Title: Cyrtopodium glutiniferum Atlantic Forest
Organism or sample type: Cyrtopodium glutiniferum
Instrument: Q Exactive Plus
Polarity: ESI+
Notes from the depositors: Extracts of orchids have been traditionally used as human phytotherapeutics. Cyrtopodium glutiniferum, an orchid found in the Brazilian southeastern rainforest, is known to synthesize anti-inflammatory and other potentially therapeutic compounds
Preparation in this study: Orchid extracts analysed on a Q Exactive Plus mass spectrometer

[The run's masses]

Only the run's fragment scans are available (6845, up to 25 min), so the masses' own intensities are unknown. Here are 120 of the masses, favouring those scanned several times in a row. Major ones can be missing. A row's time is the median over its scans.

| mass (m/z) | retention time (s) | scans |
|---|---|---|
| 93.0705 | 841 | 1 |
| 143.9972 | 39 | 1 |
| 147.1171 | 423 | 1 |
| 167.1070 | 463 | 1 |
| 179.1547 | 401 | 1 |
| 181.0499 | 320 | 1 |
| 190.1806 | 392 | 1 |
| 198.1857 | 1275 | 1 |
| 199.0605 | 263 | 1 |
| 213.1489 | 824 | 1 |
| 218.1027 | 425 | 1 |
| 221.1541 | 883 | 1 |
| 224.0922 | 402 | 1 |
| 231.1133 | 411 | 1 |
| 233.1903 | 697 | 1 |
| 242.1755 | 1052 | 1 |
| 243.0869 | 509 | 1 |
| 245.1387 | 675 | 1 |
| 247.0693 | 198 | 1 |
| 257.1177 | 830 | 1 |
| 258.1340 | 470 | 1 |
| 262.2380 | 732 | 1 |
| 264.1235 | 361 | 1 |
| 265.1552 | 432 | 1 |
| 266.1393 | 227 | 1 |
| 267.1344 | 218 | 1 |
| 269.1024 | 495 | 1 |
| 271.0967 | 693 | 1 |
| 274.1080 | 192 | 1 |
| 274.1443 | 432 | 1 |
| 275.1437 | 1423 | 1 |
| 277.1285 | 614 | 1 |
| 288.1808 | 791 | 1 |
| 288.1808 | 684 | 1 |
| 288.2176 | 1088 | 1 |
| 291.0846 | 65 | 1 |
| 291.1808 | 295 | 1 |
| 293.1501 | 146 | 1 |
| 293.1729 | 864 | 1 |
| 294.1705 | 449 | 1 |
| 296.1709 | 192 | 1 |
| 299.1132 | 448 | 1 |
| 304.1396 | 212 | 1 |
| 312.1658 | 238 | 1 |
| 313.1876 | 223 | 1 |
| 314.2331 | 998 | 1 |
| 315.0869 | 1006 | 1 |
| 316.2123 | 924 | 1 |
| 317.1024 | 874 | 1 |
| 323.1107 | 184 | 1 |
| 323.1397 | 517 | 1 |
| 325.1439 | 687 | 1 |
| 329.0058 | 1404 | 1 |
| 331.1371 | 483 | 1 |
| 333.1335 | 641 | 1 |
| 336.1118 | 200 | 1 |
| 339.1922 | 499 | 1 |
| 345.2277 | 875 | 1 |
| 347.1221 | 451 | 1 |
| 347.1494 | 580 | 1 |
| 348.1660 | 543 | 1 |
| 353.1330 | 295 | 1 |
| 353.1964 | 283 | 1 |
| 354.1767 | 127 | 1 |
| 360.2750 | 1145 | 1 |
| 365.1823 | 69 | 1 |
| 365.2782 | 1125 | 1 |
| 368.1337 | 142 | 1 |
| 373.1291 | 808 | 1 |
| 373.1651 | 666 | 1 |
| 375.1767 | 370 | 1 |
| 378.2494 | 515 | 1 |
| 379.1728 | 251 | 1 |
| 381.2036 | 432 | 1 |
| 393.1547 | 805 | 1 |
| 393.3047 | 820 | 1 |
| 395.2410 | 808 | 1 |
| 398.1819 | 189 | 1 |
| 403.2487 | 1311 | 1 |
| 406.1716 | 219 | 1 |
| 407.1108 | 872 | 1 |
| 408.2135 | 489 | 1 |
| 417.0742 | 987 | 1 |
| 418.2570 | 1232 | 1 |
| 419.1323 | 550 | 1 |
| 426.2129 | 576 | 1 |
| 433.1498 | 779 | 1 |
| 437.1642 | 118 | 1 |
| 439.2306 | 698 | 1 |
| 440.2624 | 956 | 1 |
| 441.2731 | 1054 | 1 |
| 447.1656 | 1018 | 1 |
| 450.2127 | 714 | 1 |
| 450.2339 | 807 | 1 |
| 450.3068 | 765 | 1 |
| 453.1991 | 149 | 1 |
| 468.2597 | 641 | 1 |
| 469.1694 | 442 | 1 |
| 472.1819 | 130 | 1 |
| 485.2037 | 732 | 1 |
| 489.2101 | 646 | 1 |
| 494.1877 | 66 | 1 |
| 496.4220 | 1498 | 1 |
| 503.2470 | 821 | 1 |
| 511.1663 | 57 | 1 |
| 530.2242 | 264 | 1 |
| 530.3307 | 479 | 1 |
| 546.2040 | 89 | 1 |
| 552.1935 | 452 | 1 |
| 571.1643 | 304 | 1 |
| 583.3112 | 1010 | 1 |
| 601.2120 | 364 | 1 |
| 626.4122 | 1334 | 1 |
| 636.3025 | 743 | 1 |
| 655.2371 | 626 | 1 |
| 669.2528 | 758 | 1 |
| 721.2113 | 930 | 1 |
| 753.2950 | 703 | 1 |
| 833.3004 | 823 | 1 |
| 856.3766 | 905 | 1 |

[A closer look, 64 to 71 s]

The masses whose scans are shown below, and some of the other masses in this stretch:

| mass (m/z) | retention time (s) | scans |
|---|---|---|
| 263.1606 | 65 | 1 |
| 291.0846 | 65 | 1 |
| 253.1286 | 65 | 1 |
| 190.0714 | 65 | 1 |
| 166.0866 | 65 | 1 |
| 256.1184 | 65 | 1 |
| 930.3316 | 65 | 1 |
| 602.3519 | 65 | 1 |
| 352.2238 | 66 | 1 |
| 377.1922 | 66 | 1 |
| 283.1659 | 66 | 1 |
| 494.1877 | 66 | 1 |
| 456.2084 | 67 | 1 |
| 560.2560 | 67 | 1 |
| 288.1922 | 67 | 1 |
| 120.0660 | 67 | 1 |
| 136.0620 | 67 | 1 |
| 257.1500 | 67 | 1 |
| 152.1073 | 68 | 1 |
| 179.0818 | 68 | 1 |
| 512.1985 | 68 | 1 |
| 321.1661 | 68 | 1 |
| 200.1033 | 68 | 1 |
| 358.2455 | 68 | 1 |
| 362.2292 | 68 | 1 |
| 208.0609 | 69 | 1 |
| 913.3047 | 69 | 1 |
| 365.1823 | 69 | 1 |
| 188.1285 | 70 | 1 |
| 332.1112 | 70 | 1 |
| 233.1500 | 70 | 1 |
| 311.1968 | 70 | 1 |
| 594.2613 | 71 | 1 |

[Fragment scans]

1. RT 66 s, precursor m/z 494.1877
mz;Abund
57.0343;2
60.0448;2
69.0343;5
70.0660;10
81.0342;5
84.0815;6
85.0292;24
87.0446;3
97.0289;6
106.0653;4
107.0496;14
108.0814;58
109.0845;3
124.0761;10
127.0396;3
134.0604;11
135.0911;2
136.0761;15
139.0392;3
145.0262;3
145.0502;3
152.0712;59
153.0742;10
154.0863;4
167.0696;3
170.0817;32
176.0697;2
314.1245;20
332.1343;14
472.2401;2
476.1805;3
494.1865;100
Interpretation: The ion is C20H32NO13+. (p = 1.00).
Fragment ions: 494.1865 precursor | 314.1245 C14H20NO7+ | 170.0817 C8H12NO3+ | 154.0863 C8H12NO2+ | 152.0712 C8H10NO2+ | 145.0502 C6H9O4+ | 139.0392 C7H7O3+ | 136.0761 C8H10NO+ | 134.0604 C8H8NO+ | 127.0396 C6H7O3+ | 124.0761 C7H10NO+ | 108.0814 C7H10N+ | 107.0496 C7H7O+ | 106.0653 C7H8N+ | 97.0289 C5H5O2+ | 87.0446 C4H7O2+ | 85.0292 C4H5O2+ | 84.0815 C5H10N+ | 81.0342 C5H5O+ | 70.0660 C4H8N+ | 69.0343 C4H5O+

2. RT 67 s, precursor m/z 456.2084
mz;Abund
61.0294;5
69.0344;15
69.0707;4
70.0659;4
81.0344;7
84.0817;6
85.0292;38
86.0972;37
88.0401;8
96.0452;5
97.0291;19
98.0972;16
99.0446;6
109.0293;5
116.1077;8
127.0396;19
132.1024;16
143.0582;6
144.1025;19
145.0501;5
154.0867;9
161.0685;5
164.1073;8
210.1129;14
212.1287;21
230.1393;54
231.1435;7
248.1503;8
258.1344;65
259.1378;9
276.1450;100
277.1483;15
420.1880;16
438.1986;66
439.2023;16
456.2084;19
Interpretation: The ion is C18H34NO12+. (p = 1.00).
Fragment ions: 456.2084 precursor | 438.1986 C18H32NO11+ | 420.1880 C18H30NO10+ | 276.1450 C12H22NO6+ | 258.1344 C12H20NO5+ | 248.1503 C11H22NO5+ | 230.1393 C11H20NO4+ | 212.1287 C11H18NO3+ | 210.1129 C11H16NO3+ | 164.1073 C10H14NO+ | 154.0867 C8H12NO2+ | 145.0501 C6H9O4+ | 144.1025 C7H14NO2+ | 132.1024 C6H14NO2+ | 127.0396 C6H7O3+ | 116.1077 C6H14NO+ | 109.0293 C6H5O2+ | 99.0446 C5H7O2+ | 98.0972 C6H12N+ | 97.0291 C5H5O2+ | 96.0452 C5H6NO+ | 88.0401 C3H6NO2+ | 86.0972 C5H12N+ | 85.0292 C4H5O2+ | 84.0817 C5H10N+ | 81.0344 C5H5O+ | 70.0659 C4H8N+ | 69.0707 C5H9+ | 69.0344 C4H5O+ | 61.0294 C2H5O2+

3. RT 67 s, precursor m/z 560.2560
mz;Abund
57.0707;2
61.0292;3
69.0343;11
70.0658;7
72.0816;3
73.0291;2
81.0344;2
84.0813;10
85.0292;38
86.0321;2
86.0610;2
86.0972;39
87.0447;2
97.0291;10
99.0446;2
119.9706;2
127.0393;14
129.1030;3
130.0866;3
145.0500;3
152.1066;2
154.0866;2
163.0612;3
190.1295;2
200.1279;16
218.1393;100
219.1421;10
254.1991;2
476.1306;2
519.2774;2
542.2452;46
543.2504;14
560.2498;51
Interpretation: Ranked ion formulas (unconfirmed): C35H34N3O4+, score 0.31. Fragments with one fitting formula: 127.0393 C6H7O3+, 97.0291 C5H5O2+, 86.0972 C5H12N+, 85.0292 C4H5O2+, 84.0813 C5H10N+, 70.0658 C4H8N+, 69.0343 C4H5O+.

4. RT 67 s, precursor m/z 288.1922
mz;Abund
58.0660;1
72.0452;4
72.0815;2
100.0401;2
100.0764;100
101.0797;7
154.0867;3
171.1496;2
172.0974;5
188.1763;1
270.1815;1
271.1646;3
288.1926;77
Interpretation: The ion is C13H26N3O4+. (p = 1.00).
Fragment ions: 288.1926 precursor | 172.0974 C8H14NO3+ | 100.0764 C5H10NO+ | 72.0452 C3H6NO+

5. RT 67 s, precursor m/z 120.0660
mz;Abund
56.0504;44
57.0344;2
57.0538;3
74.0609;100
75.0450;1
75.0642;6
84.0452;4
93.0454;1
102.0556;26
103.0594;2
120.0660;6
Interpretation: The ion is C4H10NO3+. May be an in-source fragment. (p = 1.00).
Fragment ions: 120.0660 precursor | 102.0556 C4H8NO2+ | 74.0609 C3H8NO+ | 56.0504 C3H6N+

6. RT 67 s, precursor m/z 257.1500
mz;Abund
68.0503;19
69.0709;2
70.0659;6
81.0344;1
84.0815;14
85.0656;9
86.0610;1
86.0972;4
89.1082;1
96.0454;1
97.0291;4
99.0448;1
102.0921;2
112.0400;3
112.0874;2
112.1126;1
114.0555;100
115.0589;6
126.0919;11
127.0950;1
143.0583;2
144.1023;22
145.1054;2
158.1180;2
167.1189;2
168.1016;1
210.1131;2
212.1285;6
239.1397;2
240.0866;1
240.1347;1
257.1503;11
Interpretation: Tentative composition C12H21N2O4+. (p = 0.79).
Fragment ions: 257.1503 precursor | 212.1285 C11H18NO3+ | 144.1023 C7H14NO2+ | 126.0919 C7H12NO+ | 114.0555 C5H8NO2+ | 85.0656 C5H9O+ | 84.0815 C5H10N+ | 70.0659 C4H8N+ | 68.0503 C4H6N+

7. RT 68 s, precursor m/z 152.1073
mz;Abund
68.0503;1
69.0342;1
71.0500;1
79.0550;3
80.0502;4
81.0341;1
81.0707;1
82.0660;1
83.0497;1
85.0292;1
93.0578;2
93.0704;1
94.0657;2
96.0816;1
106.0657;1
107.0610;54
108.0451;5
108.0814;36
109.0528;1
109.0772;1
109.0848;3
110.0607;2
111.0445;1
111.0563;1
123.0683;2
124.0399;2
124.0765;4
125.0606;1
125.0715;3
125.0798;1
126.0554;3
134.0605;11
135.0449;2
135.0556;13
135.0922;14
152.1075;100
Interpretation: C9H14NO+; most likely C9H13NO as [M+H]+. No structure assigned.

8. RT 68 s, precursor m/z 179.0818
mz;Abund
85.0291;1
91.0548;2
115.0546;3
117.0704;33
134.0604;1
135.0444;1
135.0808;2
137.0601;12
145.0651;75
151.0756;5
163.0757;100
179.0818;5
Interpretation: The ion is C9H11N2O2+. A better scan would help confirm this. Some main peaks are unassigned, so the spectrum may be mixed.

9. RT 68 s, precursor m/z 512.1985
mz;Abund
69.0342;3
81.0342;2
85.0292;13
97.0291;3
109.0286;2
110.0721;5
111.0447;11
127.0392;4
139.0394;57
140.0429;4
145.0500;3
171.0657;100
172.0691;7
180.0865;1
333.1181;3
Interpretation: C20H34NO14+; most likely C20H30O14 as [M+NH4]+. No structure assigned. (p = 0.99).
Fragment ions: 171.0657 C8H11O4+ | 139.0394 C7H7O3+ | 111.0447 C6H7O2+ | 85.0292 C4H5O2+

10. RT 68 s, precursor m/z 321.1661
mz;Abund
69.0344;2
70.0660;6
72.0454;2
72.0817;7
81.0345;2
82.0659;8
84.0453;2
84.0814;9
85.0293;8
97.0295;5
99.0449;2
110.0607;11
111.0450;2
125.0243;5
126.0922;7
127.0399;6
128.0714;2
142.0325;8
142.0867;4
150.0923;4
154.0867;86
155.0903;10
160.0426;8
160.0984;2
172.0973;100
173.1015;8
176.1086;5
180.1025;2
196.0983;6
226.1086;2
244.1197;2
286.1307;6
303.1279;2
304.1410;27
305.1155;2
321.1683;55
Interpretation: The ion is C13H25N2O7+. (p = 0.98).
Fragment ions: 321.1683 precursor | 304.1410 C13H22NO7+ | 286.1307 C13H20NO6+ | 196.0983 C10H14NO3+ | 176.1086 C11H14NO+ | 172.0973 C8H14NO3+ | 154.0867 C8H12NO2+ | 150.0923 C9H12NO+ | 127.0399 C6H7O3+ | 126.0922 C7H12NO+ | 125.0243 C6H5O3+ | 110.0607 C6H8NO+ | 97.0295 C5H5O2+ | 85.0293 C4H5O2+ | 84.0814 C5H10N+ | 82.0659 C5H8N+ | 72.0817 C4H10N+ | 70.0660 C4H8N+

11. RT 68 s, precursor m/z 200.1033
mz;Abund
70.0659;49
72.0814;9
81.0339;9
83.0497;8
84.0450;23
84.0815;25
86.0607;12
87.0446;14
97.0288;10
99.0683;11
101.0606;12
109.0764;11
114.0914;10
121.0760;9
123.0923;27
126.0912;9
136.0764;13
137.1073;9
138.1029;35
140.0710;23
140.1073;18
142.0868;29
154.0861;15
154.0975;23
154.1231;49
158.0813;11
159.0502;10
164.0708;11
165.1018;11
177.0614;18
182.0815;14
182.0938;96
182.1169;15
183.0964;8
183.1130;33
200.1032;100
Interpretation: The ion is C8H14N3O3+. (p = 0.99).
Fragment ions: 200.1032 precursor | 182.0938 C8H12N3O2+ | 158.0813 C7H12NO3+ | 154.0975 C7H12N3O+ | 142.0868 C7H12NO2+ | 140.0710 C7H10NO2+ | 138.1029 C7H12N3+ | 126.0912 C7H12NO+ | 123.0923 C7H11N2+ | 121.0760 C7H9N2+ | 114.0914 C6H12NO+ | 109.0764 C6H9N2+ | 101.0606 C5H9O2+ | 97.0288 C5H5O2+ | 87.0446 C4H7O2+ | 86.0607 C4H8NO+ | 84.0815 C5H10N+ | 84.0450 C4H6NO+ | 83.0497 C5H7O+ | 81.0339 C5H5O+ | 72.0814 C4H10N+ | 70.0659 C4H8N+

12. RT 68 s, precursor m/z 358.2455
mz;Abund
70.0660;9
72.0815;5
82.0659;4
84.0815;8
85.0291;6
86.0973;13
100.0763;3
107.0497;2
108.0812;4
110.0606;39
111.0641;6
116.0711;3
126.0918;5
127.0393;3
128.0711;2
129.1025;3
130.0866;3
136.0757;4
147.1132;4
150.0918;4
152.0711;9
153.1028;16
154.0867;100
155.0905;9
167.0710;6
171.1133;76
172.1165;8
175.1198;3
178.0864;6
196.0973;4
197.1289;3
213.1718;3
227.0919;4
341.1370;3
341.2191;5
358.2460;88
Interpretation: Ranked ion formulas (unconfirmed): C16H32N5O4+, score 0.86. Top candidate: [M+H]+ of C16H31N5O4. Under C16H32N5O4+: peaks explained: 341.2191 C16H29N4O4+, 196.0973 C10H14NO3+, 178.0864 C10H12NO2+, 171.1133 C8H15N2O2+, 167.0710 C9H11O3+, 154.0867 C8H12NO2+, 153.1028 C8H13N2O+, 152.0711 C8H10NO2+, 150.0918 C9H12NO+, 126.0918 C7H12NO+, 110.0606 C6H8NO+, 86.0973 C5H12N+, 85.0291 C4H5O2+, 84.0815 C5H10N+, 72.0815 C4H10N+, 70.0660 C4H8N+.

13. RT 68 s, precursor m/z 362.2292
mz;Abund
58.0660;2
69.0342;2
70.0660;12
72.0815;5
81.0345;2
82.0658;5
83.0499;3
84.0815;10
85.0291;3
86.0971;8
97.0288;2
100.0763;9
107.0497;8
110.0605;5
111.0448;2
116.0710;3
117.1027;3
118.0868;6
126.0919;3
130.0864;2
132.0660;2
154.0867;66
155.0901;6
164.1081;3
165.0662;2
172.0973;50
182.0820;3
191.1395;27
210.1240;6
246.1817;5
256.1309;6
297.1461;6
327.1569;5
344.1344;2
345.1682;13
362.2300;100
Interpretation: Ranked ion formulas (unconfirmed): C16H32N3O6+, score 0.50. Fragments with one fitting formula: 172.0973 C8H14NO3+, 154.0867 C8H12NO2+, 118.0868 C5H12NO2+, 110.0605 C6H8NO+, 107.0497 C7H7O+, 100.0763 C5H10NO+, 86.0971 C5H12N+, 84.0815 C5H10N+, 82.0658 C5H8N+, 72.0815 C4H10N+, 70.0660 C4H8N+.

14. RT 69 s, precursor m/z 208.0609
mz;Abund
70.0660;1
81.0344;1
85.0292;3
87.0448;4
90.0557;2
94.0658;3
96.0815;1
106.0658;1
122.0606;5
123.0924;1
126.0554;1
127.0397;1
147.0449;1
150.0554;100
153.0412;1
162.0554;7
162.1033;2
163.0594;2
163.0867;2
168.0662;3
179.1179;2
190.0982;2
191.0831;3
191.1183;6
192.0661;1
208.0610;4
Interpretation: The ion is C10H10NO4+. (p = 0.99).
Fragment ions: 208.0610 precursor | 162.0554 C9H8NO2+ | 150.0554 C8H8NO2+ | 122.0606 C7H8NO+

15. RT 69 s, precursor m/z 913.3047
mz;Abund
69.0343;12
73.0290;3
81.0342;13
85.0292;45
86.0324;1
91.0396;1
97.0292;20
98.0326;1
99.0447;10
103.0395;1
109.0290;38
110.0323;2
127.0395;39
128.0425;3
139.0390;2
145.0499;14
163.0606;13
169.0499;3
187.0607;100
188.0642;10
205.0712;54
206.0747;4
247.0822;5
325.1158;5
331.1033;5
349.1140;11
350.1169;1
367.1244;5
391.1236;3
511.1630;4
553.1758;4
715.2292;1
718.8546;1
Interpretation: C34H57O28+; most likely C34H56O28 as [M+H]+. No structure assigned. (p = 0.82). Class: Organooxygen compounds.
Fragment ions: 367.1244 C14H23O11+ | 349.1140 C14H21O10+ | 331.1033 C14H19O9+ | 247.0822 C10H15O7+ | 205.0712 C8H13O6+ | 187.0607 C8H11O5+ | 163.0606 C6H11O5+ | 145.0499 C6H9O4+ | 127.0395 C6H7O3+ | 109.0290 C6H5O2+ | 99.0447 C5H7O2+ | 97.0292 C5H5O2+ | 85.0292 C4H5O2+ | 81.0342 C5H5O+ | 69.0343 C4H5O+

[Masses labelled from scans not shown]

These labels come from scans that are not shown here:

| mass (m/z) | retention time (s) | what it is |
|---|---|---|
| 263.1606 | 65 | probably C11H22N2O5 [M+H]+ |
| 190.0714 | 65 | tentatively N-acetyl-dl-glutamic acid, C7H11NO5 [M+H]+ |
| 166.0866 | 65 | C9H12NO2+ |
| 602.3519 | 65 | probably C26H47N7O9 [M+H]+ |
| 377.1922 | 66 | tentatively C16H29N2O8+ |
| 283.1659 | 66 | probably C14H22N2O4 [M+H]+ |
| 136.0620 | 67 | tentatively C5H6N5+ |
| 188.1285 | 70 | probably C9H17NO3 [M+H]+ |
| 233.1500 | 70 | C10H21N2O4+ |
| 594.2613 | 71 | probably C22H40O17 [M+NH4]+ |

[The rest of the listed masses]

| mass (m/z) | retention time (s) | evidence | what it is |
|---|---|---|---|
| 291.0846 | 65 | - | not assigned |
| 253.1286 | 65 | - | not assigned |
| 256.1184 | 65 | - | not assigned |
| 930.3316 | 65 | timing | probably [M+NH4]+ of the molecule that gives 913.3047 (C34H56O28) |
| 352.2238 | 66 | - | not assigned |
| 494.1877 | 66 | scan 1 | C20H32NO13+ |
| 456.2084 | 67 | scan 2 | C18H34NO12+ |
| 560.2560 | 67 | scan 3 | not assigned |
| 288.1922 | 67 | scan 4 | C13H26N3O4+ |
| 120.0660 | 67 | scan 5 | C4H10NO3+ |
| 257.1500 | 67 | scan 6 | tentatively C12H21N2O4+ |
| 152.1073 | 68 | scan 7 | probably C9H13NO [M+H]+ |
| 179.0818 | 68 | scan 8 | probably C9H11N2O2+ (the spectrum may be mixed) |
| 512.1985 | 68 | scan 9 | probably C20H30O14 [M+NH4]+ |
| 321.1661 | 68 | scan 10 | C13H25N2O7+ |
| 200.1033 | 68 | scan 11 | C8H14N3O3+ |
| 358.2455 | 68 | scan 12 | not assigned |
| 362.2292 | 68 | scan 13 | not assigned |
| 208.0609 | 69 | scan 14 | C10H10NO4+ |
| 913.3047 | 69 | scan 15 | probably C34H56O28 [M+H]+ |
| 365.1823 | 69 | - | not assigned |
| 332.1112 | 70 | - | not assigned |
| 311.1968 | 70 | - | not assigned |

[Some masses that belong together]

- At 69 s, 2 masses probably come from one molecule, C34H56O28: 913.3047 [M+H]+ and 930.3316 [M+NH4]+.